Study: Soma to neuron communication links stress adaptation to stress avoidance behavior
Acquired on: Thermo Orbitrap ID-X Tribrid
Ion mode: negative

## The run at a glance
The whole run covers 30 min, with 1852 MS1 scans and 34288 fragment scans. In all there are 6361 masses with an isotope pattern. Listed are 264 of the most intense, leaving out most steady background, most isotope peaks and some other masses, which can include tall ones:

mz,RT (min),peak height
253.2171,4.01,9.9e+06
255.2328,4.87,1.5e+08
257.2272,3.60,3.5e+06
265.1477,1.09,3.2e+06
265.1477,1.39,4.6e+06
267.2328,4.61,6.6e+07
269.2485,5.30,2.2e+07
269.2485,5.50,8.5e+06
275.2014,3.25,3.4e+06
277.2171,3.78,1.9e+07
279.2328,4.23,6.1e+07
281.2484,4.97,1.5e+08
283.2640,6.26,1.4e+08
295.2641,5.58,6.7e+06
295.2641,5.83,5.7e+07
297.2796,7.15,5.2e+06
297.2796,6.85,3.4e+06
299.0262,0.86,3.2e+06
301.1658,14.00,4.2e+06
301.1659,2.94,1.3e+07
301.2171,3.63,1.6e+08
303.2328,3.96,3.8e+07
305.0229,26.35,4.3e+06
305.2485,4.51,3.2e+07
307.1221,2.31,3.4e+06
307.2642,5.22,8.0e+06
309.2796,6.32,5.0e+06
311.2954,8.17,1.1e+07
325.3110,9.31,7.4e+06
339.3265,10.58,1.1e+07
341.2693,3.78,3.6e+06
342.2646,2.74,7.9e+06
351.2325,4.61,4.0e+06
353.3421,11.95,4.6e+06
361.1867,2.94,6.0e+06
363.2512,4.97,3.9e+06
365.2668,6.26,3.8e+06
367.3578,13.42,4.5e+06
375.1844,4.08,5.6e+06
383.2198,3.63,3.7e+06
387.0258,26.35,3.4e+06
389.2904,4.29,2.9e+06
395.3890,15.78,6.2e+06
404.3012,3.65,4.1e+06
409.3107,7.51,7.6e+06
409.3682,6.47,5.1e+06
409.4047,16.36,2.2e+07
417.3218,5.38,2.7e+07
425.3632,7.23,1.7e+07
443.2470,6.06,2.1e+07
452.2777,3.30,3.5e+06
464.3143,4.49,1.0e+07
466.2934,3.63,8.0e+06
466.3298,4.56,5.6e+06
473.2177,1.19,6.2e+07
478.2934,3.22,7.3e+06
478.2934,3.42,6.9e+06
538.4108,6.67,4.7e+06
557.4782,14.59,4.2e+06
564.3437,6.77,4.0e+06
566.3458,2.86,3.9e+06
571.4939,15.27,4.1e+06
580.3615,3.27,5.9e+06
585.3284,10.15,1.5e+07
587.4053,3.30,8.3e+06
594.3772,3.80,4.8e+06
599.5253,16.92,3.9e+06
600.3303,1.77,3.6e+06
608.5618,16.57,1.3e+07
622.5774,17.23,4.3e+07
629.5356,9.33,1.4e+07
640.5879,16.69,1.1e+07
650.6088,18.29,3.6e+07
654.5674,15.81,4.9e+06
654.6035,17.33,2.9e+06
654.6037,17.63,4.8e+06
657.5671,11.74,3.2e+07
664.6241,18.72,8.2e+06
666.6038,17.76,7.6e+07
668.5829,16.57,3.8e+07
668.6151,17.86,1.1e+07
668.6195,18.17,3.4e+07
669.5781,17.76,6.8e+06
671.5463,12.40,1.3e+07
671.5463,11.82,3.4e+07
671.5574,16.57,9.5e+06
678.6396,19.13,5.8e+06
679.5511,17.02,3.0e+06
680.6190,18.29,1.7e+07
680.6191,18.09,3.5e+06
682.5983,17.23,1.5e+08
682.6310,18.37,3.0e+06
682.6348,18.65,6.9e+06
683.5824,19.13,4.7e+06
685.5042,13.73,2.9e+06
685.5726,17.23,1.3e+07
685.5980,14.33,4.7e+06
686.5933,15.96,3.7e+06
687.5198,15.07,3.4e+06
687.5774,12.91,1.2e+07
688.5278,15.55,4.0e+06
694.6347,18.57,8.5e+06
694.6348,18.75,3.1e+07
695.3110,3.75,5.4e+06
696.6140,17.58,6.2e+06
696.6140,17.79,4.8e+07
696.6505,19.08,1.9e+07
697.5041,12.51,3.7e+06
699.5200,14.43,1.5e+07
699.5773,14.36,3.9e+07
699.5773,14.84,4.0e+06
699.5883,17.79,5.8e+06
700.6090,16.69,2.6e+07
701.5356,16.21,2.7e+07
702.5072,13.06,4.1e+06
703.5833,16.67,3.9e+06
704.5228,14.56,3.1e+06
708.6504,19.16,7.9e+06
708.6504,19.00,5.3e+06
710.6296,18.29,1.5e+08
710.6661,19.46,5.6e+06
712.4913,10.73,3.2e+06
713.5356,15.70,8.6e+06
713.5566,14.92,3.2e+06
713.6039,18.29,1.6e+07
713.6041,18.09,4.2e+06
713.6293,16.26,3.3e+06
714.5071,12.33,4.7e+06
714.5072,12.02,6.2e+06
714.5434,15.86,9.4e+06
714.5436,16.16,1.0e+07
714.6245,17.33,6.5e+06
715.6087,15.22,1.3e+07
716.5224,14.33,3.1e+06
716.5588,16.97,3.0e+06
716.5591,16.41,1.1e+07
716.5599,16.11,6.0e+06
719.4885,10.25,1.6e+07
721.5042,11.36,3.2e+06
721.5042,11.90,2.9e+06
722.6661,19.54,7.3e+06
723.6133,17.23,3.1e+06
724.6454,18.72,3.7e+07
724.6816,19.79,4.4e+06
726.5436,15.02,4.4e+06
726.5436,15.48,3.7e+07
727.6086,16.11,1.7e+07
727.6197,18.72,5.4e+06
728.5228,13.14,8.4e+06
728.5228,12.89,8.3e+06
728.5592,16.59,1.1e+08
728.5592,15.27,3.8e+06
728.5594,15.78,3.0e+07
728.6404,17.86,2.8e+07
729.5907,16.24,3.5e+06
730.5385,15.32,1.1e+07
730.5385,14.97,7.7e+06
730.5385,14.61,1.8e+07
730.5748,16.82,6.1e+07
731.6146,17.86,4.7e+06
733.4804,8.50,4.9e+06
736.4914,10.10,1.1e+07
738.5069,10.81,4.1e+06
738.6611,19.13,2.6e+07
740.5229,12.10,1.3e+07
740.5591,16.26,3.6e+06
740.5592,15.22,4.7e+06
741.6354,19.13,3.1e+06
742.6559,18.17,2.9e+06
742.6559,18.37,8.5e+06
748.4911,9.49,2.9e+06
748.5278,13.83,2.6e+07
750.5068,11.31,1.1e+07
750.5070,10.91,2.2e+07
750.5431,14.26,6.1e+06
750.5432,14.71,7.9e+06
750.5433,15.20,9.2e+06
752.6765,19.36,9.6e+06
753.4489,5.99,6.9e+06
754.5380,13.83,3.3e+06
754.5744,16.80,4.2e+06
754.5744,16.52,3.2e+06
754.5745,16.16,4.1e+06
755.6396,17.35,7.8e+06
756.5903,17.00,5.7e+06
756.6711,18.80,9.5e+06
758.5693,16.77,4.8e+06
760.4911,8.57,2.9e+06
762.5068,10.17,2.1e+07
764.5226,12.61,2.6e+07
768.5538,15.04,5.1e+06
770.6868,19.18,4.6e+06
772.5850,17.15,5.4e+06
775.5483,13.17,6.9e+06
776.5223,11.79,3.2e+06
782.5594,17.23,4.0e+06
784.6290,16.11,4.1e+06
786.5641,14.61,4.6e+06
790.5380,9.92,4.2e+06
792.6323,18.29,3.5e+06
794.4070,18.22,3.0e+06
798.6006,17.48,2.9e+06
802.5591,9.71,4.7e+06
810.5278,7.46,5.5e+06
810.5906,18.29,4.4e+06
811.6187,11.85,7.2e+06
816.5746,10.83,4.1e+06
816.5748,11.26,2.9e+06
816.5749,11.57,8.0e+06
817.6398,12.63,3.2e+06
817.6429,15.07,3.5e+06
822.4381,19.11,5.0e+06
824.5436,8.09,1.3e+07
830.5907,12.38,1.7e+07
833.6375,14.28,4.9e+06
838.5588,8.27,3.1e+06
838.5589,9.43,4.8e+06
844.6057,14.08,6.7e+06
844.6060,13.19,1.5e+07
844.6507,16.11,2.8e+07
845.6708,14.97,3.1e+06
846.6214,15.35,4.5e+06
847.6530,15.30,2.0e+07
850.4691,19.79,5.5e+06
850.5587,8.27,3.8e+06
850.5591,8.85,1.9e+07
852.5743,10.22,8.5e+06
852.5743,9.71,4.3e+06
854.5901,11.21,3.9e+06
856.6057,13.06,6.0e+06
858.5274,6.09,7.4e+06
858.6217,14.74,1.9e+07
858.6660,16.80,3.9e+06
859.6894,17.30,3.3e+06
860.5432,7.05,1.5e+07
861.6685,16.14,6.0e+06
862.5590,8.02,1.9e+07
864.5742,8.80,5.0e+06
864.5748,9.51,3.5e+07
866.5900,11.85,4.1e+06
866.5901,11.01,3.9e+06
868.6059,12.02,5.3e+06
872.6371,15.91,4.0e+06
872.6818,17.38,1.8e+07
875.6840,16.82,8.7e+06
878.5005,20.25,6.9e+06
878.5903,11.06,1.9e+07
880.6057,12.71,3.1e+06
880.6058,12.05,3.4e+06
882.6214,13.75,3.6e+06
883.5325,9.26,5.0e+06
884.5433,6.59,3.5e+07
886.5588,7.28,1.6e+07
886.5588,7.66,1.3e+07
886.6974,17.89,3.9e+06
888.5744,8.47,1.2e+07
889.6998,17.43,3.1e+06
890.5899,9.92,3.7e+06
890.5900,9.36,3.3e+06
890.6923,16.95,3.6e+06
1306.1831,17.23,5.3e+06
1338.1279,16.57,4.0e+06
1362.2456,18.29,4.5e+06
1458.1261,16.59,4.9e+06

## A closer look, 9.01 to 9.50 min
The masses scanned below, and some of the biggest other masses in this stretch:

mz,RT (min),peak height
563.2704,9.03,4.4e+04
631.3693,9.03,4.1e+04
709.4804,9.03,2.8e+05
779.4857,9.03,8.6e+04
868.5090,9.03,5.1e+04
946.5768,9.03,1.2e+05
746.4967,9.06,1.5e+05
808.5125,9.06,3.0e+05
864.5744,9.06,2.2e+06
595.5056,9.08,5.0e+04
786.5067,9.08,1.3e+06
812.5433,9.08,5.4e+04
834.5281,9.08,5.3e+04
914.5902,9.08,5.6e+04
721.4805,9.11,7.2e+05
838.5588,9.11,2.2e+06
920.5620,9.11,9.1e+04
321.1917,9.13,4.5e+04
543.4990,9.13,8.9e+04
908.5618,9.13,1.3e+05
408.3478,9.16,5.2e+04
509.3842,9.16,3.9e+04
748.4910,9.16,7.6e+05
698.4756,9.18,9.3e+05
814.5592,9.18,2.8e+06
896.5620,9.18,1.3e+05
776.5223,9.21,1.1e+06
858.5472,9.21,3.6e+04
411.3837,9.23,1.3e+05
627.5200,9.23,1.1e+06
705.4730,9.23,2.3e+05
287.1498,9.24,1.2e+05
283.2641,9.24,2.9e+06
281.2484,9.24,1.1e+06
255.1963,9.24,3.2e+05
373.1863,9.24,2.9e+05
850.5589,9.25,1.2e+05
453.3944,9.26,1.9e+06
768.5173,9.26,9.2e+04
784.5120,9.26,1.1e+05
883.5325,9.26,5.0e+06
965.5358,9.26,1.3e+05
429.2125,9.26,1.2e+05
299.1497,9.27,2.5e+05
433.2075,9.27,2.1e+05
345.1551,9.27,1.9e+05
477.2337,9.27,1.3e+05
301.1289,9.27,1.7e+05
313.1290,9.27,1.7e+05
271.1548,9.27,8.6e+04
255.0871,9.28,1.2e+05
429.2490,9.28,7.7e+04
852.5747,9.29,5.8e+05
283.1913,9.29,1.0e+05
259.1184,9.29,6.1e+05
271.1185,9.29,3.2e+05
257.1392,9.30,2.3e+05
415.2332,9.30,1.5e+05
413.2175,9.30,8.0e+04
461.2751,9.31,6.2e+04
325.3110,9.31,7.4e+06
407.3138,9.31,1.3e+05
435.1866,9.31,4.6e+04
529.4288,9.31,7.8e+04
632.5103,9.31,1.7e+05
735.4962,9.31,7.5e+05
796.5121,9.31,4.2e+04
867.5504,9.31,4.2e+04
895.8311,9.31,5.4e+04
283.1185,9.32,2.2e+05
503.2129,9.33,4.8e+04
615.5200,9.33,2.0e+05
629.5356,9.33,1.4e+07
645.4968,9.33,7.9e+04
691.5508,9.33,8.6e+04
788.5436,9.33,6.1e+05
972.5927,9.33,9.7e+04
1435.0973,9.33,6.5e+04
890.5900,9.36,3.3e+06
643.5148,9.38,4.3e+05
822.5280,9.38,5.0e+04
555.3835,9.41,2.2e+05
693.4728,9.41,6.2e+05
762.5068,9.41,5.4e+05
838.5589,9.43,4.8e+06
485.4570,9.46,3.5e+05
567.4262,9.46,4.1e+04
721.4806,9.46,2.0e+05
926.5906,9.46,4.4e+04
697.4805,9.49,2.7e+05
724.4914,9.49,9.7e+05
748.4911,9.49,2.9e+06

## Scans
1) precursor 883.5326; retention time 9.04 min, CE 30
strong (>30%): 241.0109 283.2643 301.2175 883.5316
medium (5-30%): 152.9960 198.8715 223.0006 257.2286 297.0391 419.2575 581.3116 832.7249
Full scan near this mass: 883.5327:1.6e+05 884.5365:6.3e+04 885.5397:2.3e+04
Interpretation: phosphatidylinositol; PI 18:0_20:5; C47H81O13P; [M-H]-.
Annotated peaks: 152.9960 C3H6O5P-; 223.0006 C6H8O7P-; 241.0109 C6H10O8P-; 283.2643 C18H35O2-; 301.2175 C20H29O2-; 419.2575 C21H40O6P-; 883.5316 C47H80O13P- precursor

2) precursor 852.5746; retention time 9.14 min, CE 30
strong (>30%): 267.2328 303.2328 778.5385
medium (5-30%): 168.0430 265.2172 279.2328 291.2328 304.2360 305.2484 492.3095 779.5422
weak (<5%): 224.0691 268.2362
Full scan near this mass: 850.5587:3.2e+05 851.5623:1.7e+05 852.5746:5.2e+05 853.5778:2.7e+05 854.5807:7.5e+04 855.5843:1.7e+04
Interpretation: Level 3: PC 17:1_20:4 | C45H80NO8P | [M+CH3COO]-. Chain lengths come from the fragments; sn-positions and double-bond positions are open.
Annotated peaks: 168.0430 C4H11NO4P-; 265.2172 C17H29O2-; 267.2328 C17H31O2-; 279.2328 C18H31O2-; 291.2328 C19H31O2-; 303.2328 C20H31O2-; 305.2484 C20H33O2-; 492.3095 C24H47NO7P-; 778.5385 C44H77NO8P- (loss of C3H6O2)

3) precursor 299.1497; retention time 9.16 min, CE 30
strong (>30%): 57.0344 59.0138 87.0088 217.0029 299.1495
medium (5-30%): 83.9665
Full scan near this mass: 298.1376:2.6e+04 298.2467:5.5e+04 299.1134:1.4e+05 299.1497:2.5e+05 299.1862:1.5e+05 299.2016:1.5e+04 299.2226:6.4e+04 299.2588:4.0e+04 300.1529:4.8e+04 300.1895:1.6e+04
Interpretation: Best ion formula, uncertain: C15H23O6-. (p = 0.72) The spectrum may be mixed.
Annotated peaks: 57.0344 C3H5O-; 59.0138 C2H3O2-; 87.0088 C3H3O3-; 299.1495 C15H23O6- precursor

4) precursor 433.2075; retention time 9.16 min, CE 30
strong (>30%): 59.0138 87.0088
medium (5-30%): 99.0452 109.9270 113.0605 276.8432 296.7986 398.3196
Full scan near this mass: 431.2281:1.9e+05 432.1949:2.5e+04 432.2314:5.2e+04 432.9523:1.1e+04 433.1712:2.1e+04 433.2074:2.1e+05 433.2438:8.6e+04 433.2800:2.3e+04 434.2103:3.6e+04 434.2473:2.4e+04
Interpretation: Ion formula C20H33O10-; adduct and structure open. (p = 0.98).
Annotated peaks: 59.0138 C2H3O2-; 87.0088 C3H3O3-; 99.0452 C5H7O2-; 113.0605 C6H9O2-

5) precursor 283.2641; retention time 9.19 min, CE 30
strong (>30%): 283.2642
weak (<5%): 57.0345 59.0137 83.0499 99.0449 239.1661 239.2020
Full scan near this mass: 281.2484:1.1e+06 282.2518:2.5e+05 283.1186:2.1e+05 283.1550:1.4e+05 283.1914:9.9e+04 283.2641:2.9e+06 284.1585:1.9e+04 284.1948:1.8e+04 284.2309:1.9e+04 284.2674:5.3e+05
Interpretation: Ion formula C18H35O2-; adduct and structure open. May be an in-source fragment. (p = 1.00).
Annotated peaks: 57.0345 C3H5O-; 59.0137 C2H3O2-; 83.0499 C5H7O-; 99.0449 C5H7O2- (loss of C13H28); 239.2020 C15H27O2- (loss of C3H8); 283.2642 C18H35O2- precursor

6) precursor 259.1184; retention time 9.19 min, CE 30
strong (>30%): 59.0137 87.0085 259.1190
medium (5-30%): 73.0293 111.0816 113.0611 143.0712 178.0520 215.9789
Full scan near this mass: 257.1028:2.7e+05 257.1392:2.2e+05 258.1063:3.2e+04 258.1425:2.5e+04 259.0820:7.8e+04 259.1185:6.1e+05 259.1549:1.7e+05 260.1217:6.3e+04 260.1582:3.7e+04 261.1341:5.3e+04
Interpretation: Ion formula C12H19O6-; adduct and structure open. (p = 1.00).
Annotated peaks: 59.0137 C2H3O2-; 73.0293 C3H5O2- (loss of C9H14O4); 87.0085 C3H3O3- (loss of C9H16O3); 111.0816 C7H11O- (loss of C5H8O5); 113.0611 C6H9O2- (loss of C6H10O4); 143.0712 C7H11O3- (loss of C5H8O3); 259.1190 C12H19O6- precursor

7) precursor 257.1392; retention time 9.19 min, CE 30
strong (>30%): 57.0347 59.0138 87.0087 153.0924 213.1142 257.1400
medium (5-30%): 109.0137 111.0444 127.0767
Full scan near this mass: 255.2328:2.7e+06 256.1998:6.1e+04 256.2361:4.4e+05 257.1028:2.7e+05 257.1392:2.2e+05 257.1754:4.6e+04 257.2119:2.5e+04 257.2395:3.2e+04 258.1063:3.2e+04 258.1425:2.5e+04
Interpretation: Ion formula C13H21O5-; adduct and structure open. (p = 1.00).
Annotated peaks: 57.0347 C3H5O-; 59.0138 C2H3O2- (loss of C11H18O3); 87.0087 C3H3O3- (loss of C10H18O2); 109.0137 C2H5O5- (loss of C11H16); 111.0444 C6H7O2- (loss of C7H14O3); 127.0767 C7H11O2- (loss of C6H10O3); 153.0924 C9H13O2- (loss of C4H8O3); 257.1400 C13H21O5- precursor

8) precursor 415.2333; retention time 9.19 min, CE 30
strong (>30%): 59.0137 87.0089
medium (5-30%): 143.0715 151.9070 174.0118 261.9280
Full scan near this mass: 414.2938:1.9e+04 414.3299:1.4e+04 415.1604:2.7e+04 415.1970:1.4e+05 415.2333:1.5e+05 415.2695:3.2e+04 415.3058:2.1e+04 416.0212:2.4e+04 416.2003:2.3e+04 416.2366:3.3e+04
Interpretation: Ion formula C21H35O8-; adduct and structure open. (p = 0.98).
Annotated peaks: 59.0137 C2H3O2-; 87.0089 C3H3O3-; 143.0715 C7H11O3-

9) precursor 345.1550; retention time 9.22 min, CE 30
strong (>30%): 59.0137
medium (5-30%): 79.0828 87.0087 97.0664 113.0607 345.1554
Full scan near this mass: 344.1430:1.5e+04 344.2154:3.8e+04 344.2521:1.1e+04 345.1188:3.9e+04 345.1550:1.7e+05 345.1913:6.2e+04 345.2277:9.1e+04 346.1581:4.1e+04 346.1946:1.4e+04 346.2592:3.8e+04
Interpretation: Ion formula C16H25O8-; adduct and structure open. (p = 0.93).
Annotated peaks: 59.0137 C2H3O2-; 87.0087 C3H3O3-; 97.0664 C6H9O-; 113.0607 C6H9O2-; 345.1554 C16H25O8- precursor

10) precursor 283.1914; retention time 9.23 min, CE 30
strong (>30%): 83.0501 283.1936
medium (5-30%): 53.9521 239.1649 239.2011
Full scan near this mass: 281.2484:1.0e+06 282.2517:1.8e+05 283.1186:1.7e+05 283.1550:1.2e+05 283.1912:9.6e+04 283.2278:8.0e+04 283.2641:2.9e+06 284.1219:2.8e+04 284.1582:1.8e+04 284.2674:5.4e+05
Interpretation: Ion formula C16H27O4-; adduct and structure open. (p = 0.91).
Annotated peaks: 83.0501 C5H7O-; 239.1649 C14H23O3- (loss of C2H4O); 239.2011 C15H27O2- (loss of CO2); 283.1936 C16H27O4- precursor

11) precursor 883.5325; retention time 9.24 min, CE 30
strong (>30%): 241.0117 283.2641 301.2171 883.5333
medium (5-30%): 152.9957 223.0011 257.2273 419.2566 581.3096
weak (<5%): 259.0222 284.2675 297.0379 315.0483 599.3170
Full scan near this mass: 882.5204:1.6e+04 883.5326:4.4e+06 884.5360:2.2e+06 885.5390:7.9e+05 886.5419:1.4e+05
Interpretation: phosphatidylinositol; PI 18:0_20:5; C47H81O13P; [M-H]-.
Annotated peaks: 152.9957 C3H6O5P-; 223.0011 C6H8O7P-; 241.0117 C6H10O8P-; 257.2273 C19H29-; 259.0222 C6H12O9P-; 283.2641 C18H35O2-; 297.0379 C9H14O9P-; 301.2171 C20H29O2-; 315.0483 C9H16O10P-; 419.2566 C21H40O6P-; 581.3096 C27H50O11P-; 883.5333 C47H80O13P- precursor

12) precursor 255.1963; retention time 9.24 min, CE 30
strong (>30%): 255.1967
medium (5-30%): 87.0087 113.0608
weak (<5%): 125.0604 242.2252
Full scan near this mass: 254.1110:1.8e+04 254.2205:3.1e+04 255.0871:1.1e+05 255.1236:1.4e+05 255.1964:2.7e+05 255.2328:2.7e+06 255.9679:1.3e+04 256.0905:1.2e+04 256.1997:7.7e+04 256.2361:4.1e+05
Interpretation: Ion formula C15H27O3-; adduct and structure open. (p = 0.97).
Annotated peaks: 87.0087 C3H3O3- (loss of C12H24); 113.0608 C6H9O2- (loss of C9H18O); 125.0604 C7H9O2- (loss of C8H18O); 255.1967 C15H27O3- precursor

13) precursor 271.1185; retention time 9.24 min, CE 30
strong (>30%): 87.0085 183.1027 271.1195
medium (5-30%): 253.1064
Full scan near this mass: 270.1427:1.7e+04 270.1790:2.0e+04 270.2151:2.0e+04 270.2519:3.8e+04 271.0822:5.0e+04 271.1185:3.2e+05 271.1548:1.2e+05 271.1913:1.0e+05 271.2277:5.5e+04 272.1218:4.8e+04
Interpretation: Ion formula C13H19O6-; adduct and structure open. (p = 0.92).
Annotated peaks: 87.0085 C3H3O3- (loss of C10H16O3); 183.1027 C10H15O3- (loss of C3H4O3); 271.1195 C13H19O6- precursor

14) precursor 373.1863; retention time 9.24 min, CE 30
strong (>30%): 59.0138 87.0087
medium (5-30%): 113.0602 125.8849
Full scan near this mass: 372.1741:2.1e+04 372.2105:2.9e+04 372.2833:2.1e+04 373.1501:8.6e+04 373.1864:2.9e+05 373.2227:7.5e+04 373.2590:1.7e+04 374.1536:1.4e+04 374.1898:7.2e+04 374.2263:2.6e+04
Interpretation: Ion formula C18H29O8-; adduct and structure open. (p = 0.94).
Annotated peaks: 59.0138 C2H3O2-; 87.0087 C3H3O3-; 113.0602 C6H9O2-

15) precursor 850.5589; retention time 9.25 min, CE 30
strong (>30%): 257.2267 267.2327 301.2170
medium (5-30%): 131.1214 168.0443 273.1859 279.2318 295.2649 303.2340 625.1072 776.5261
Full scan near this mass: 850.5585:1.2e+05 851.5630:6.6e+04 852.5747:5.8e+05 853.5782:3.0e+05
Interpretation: Lipid: PC 37:6 (C45H78NO8P, [M+CH3COO]-).
Annotated peaks: 257.2267 C19H29-; 267.2327 C17H31O2-; 273.1859 C18H25O2-; 295.2649 C19H35O2-; 301.2170 C20H29O2-

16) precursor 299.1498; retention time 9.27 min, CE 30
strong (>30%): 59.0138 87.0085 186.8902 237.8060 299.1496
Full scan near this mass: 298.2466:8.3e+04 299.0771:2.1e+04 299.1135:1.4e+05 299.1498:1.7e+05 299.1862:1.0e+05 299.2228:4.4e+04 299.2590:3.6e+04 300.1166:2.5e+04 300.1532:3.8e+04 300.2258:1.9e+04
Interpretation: Ion formula C15H23O6-; adduct and structure open. A better scan would help confirm this. (p = 0.96) The spectrum may be mixed.
Annotated peaks: 59.0138 C2H3O2-; 87.0085 C3H3O3-; 299.1496 C15H23O6- precursor

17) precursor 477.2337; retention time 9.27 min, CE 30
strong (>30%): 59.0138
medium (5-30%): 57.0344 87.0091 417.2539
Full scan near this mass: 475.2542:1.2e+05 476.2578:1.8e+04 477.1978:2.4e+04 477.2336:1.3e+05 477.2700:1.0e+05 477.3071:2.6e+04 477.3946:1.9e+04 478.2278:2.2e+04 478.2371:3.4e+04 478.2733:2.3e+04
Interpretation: Best ion formula, uncertain: C22H37O11-. (p = 0.82) The spectrum may be mixed.
Annotated peaks: 57.0344 C3H5O-; 59.0138 C2H3O2-; 87.0091 C3H3O3-

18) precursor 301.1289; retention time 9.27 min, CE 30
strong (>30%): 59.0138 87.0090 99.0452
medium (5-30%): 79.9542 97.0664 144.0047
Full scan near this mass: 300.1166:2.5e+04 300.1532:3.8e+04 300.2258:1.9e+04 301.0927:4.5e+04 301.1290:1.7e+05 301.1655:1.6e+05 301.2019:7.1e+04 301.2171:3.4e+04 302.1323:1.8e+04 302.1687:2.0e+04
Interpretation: Best ion formula, uncertain: C14H21O7-. (p = 0.87) The spectrum may be mixed.
Annotated peaks: 59.0138 C2H3O2-; 87.0090 C3H3O3-; 97.0664 C6H9O-; 99.0452 C5H7O2-

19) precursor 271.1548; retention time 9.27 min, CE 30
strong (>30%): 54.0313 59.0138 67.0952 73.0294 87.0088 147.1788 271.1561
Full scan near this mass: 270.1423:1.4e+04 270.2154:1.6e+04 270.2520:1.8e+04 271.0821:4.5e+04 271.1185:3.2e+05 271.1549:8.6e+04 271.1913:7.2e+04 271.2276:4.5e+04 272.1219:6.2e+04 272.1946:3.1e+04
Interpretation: Best ion formula, uncertain: C14H23O5-. A better scan would help confirm this. (p = 0.76) The spectrum may be mixed.
Annotated peaks: 59.0138 C2H3O2-; 73.0294 C3H5O2- (loss of C11H18O3); 87.0088 C3H3O3- (loss of C11H20O2); 271.1561 C14H23O5- precursor

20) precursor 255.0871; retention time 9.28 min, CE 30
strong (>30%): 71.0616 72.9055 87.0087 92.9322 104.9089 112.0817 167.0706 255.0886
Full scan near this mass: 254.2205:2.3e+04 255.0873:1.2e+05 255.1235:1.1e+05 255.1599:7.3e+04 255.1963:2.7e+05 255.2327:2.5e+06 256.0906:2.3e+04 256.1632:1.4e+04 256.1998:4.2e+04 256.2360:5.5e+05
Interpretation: Best ion formula, uncertain: C12H15O6-. A better scan would help confirm this. The spectrum may be mixed.

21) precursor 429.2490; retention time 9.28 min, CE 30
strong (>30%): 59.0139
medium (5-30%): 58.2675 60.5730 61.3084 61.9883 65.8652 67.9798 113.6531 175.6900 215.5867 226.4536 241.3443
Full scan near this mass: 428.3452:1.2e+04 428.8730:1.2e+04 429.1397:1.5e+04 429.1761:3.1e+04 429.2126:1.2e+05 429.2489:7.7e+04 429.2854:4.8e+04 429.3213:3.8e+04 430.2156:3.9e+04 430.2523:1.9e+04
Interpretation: Best ion formula, uncertain: C22H37O8-. Much of the strong signal is not assigned to this ion. The spectrum may be mixed.

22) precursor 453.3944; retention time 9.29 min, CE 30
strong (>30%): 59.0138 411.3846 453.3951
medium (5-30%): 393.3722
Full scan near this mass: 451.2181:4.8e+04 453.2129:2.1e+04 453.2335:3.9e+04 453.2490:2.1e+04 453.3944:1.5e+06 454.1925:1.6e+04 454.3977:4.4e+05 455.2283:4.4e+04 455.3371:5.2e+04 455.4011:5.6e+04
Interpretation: Ion formula C28H53O4-; adduct and structure open. (p = 1.00).
Annotated peaks: 59.0138 C2H3O2-; 411.3846 C26H51O3- (loss of C2H2O); 453.3951 C28H53O4- precursor

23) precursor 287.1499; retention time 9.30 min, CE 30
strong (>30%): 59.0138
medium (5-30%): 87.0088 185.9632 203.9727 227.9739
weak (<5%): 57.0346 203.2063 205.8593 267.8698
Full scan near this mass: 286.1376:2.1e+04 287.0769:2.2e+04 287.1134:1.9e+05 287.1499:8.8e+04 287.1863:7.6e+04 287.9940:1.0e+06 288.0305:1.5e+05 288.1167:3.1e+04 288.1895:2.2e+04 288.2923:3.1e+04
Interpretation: Best ion formula, uncertain: C14H23O6-. (p = 0.57) The spectrum may be mixed.
Annotated peaks: 57.0346 C3H5O-; 59.0138 C2H3O2-; 87.0088 C3H3O3-

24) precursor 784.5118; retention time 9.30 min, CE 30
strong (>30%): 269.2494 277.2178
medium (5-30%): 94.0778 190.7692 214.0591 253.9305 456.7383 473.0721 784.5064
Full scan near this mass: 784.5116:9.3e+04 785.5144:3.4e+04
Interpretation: A weak lead: PS 36:3, C42H76NO10P, [M-H]-. (p = 0.69).
Annotated peaks: 269.2494 C17H33O2-; 277.2178 C18H29O2-; 784.5064 C42H75NO10P- precursor

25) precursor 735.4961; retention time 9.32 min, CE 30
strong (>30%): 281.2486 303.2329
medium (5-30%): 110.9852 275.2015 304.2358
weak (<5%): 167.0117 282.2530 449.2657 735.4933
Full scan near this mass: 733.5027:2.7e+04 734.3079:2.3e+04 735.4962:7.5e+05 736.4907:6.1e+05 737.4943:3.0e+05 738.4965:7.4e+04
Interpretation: Level 3: related to *OCC(COP(=O)(O)OC)O* with * = 2 chains, 36:4 in total, with +C2H2 (+26.0157 Da). That gives C42H73O8P ([M-H]-). Probably C2H2 more (two carbons and a double bond); the site is not known. The formula is firmer than the structure.
Annotated peaks: 110.9852 CH4O4P-; 167.0117 C4H8O5P-; 281.2486 C18H33O2-; 303.2329 C20H31O2-; 735.4933 C42H72O8P- precursor

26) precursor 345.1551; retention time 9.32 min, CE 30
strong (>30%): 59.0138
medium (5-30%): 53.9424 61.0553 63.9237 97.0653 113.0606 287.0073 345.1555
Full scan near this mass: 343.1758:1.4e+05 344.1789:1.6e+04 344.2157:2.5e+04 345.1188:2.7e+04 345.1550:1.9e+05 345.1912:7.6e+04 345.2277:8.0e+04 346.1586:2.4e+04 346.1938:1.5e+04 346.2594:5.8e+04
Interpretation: Best ion formula, uncertain: C16H25O8-. (p = 0.65).
Annotated peaks: 59.0138 C2H3O2-; 97.0653 C6H9O-; 113.0606 C6H9O2-; 345.1555 C16H25O8- precursor

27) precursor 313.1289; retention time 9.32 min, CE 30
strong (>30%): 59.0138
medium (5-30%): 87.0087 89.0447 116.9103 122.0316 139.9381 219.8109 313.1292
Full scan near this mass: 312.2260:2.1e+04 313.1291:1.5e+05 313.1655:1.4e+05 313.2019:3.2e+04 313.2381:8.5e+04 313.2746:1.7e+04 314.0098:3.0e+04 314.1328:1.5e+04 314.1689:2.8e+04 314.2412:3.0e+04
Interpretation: Best ion formula, uncertain: C15H21O7-. A better scan would help confirm this. (p = 0.86) The spectrum may be mixed.
Annotated peaks: 59.0138 C2H3O2-; 87.0087 C3H3O3-; 313.1292 C15H21O7- precursor

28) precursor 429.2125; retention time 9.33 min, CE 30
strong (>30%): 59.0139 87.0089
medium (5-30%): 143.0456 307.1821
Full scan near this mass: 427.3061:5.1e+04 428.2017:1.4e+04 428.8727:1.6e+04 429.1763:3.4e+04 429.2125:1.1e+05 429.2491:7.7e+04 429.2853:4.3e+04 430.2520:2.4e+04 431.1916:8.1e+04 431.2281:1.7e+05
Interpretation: Best ion formula, uncertain: C21H33O9-. (p = 0.64) The spectrum may be mixed.
Annotated peaks: 59.0139 C2H3O2-; 87.0089 C3H3O3-

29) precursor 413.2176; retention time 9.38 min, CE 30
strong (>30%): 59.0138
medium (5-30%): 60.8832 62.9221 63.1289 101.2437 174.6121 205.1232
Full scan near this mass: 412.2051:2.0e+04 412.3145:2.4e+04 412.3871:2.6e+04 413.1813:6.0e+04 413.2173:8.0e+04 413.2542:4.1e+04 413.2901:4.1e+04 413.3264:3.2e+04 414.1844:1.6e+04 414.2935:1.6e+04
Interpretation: Best ion formula, uncertain: C21H33O8-. Much of the strong signal is not assigned to this ion. The spectrum may be mixed.

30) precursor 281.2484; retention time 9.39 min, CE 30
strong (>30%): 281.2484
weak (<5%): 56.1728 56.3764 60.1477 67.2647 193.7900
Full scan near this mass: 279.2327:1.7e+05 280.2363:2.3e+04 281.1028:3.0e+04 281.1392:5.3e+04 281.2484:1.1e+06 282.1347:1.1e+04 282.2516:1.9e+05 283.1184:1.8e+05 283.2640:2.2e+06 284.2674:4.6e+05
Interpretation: Best ion formula, uncertain: C18H33O2-. A better scan would help confirm this.

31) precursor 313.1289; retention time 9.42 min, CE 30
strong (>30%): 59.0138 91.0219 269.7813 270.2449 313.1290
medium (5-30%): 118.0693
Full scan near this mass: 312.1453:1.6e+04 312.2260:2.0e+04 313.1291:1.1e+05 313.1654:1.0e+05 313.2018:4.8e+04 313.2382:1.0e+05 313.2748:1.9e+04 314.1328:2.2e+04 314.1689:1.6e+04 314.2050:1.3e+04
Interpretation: Best ion formula, uncertain: C15H21O7-. A better scan would help confirm this. The spectrum may be mixed.

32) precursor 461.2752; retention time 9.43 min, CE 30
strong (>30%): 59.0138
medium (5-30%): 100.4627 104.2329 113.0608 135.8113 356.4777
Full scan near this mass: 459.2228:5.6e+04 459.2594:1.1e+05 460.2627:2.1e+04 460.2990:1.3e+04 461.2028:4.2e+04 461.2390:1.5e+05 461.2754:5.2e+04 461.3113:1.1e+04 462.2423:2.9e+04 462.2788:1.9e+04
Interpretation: Best ion formula, uncertain: C23H41O9-. This ion alone may not settle the call. (p = 0.77) The spectrum may be mixed.
Annotated peaks: 59.0138 C2H3O2-; 113.0608 C6H9O2-

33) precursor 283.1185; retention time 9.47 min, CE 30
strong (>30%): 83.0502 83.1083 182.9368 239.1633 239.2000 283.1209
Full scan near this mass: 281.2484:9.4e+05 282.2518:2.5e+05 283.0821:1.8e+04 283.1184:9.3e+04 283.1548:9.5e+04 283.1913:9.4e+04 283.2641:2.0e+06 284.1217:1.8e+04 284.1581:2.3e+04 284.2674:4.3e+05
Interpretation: Best ion formula, uncertain: C14H19O6-. A better scan would help confirm this. The spectrum may be mixed.

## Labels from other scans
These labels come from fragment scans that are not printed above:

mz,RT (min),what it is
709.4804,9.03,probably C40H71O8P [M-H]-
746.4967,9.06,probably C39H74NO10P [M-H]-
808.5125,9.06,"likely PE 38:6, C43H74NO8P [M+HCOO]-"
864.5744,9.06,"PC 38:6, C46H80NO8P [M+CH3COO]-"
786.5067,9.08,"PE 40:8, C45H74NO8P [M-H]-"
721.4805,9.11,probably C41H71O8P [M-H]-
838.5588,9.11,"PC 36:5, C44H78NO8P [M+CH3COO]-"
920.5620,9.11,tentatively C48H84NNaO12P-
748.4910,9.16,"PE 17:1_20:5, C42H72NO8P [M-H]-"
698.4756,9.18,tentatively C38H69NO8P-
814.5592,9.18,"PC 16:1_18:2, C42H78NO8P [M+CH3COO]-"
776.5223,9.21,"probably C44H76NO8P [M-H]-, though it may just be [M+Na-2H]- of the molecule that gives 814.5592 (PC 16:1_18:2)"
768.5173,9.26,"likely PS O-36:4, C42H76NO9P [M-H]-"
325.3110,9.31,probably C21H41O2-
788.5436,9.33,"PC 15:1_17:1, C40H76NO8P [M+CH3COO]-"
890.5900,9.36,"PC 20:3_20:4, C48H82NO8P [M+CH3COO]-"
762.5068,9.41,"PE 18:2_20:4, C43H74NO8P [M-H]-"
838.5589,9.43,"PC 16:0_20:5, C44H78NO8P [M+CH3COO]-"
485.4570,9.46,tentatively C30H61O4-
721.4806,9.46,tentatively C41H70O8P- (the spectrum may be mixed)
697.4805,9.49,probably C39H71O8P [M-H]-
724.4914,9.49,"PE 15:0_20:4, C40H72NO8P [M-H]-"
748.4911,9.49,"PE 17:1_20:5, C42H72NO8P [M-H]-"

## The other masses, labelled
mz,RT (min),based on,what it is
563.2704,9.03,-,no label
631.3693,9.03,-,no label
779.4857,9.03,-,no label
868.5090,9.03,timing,probably [M-H+CH3COONa]- of the molecule that gives 786.5067 (PE 40:8)
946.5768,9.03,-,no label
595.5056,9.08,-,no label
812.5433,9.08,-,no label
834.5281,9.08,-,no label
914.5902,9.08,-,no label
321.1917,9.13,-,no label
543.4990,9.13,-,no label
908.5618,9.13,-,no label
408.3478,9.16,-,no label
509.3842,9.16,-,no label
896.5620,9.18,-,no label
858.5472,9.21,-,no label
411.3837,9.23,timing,probably an in-source fragment of the molecule that gives 453.3944 (C28H53O4-)
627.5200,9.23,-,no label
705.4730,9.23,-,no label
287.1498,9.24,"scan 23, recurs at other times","tentatively C14H23O6- (the spectrum may be mixed) (perhaps background, or a peak's tail)"
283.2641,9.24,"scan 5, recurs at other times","C18H35O2- (perhaps background, or a peak's tail)"
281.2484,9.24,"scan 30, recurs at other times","tentatively C18H33O2- (perhaps background, or a peak's tail)"
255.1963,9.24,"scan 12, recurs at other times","C15H27O3- (perhaps background, or a peak's tail)"
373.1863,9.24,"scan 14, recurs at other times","C18H29O8- (perhaps background, or a peak's tail)"
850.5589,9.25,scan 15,"PC 37:6, C45H78NO8P [M+CH3COO]-"
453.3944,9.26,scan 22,C28H53O4-
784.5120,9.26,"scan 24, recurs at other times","tentatively PS 36:3, C42H76NO10P [M-H]- (perhaps background, or a peak's tail)"
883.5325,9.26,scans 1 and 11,"PI 18:0_20:5, C47H81O13P [M-H]-"
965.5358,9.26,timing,probably [M-H+CH3COONa]- of the molecule that gives 883.5325 (PI 18:0_20:5)
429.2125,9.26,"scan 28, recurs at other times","tentatively C21H33O9- (the spectrum may be mixed) (perhaps background, or a peak's tail)"
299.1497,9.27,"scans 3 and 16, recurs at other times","tentatively C15H23O6- (the spectrum may be mixed) (perhaps background, or a peak's tail)"
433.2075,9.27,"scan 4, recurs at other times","C20H33O10- (perhaps background, or a peak's tail)"
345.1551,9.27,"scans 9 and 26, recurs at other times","C16H25O8- (perhaps background, or a peak's tail)"
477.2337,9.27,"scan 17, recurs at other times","tentatively C22H37O11- (the spectrum may be mixed) (perhaps background, or a peak's tail)"
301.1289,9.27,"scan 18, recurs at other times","tentatively C14H21O7- (the spectrum may be mixed) (perhaps background, or a peak's tail)"
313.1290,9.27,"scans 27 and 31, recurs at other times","tentatively C15H21O7- (the spectrum may be mixed) (perhaps background, or a peak's tail)"
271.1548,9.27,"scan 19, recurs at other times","tentatively C14H23O5- (the spectrum may be mixed) (perhaps background, or a peak's tail)"
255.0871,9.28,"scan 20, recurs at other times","tentatively C12H15O6- (the spectrum may be mixed) (perhaps background, or a peak's tail)"
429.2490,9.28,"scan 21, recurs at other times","tentatively C22H37O8- (the spectrum may be mixed) (perhaps background, or a peak's tail)"
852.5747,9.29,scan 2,"PC 17:1_20:4, C45H80NO8P [M+CH3COO]-"
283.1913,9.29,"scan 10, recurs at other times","C16H27O4- (perhaps background, or a peak's tail)"
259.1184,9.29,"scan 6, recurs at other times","C12H19O6- (perhaps background, or a peak's tail)"
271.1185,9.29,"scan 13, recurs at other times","C13H19O6- (perhaps background, or a peak's tail)"
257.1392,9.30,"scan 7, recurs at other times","C13H21O5- (perhaps background, or a peak's tail)"
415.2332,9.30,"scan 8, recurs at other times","C21H35O8- (perhaps background, or a peak's tail)"
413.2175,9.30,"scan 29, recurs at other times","tentatively C21H33O8- (the spectrum may be mixed) (perhaps background, or a peak's tail)"
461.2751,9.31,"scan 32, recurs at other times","tentatively C23H41O9- (the spectrum may be mixed) (perhaps background, or a peak's tail)"
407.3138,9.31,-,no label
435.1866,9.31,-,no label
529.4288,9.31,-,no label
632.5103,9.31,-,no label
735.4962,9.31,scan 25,probably C42H73O8P [M-H]-
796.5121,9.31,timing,probably [M-H+HCOONa]- of the molecule that gives 788.5436 (PC 15:1_17:1)
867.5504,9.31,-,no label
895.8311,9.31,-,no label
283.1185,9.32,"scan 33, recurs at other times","tentatively C14H19O6- (the spectrum may be mixed) (perhaps background, or a peak's tail)"
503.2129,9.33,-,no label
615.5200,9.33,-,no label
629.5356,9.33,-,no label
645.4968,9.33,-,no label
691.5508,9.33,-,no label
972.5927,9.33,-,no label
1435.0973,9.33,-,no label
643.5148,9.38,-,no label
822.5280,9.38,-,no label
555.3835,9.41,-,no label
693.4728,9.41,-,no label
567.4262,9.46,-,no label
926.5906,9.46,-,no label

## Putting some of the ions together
- At 9.08 min, 2 masses probably come from one molecule, PE 40:8 (C45H74NO8P): 786.5067 [M-H]- and 868.5090 [M-H+CH3COONa]-.
- At 9.26 min, 2 masses probably come from one molecule, PI 18:0_20:5 (C47H81O13P): 883.5325 [M-H]- and 965.5358 [M-H+CH3COONa]-.
- At 9.33 min, 2 masses probably come from one molecule, PC 15:1_17:1 (C40H76NO8P): 788.5436 [M+CH3COO]- and 796.5121 [M-H+HCOONa]-.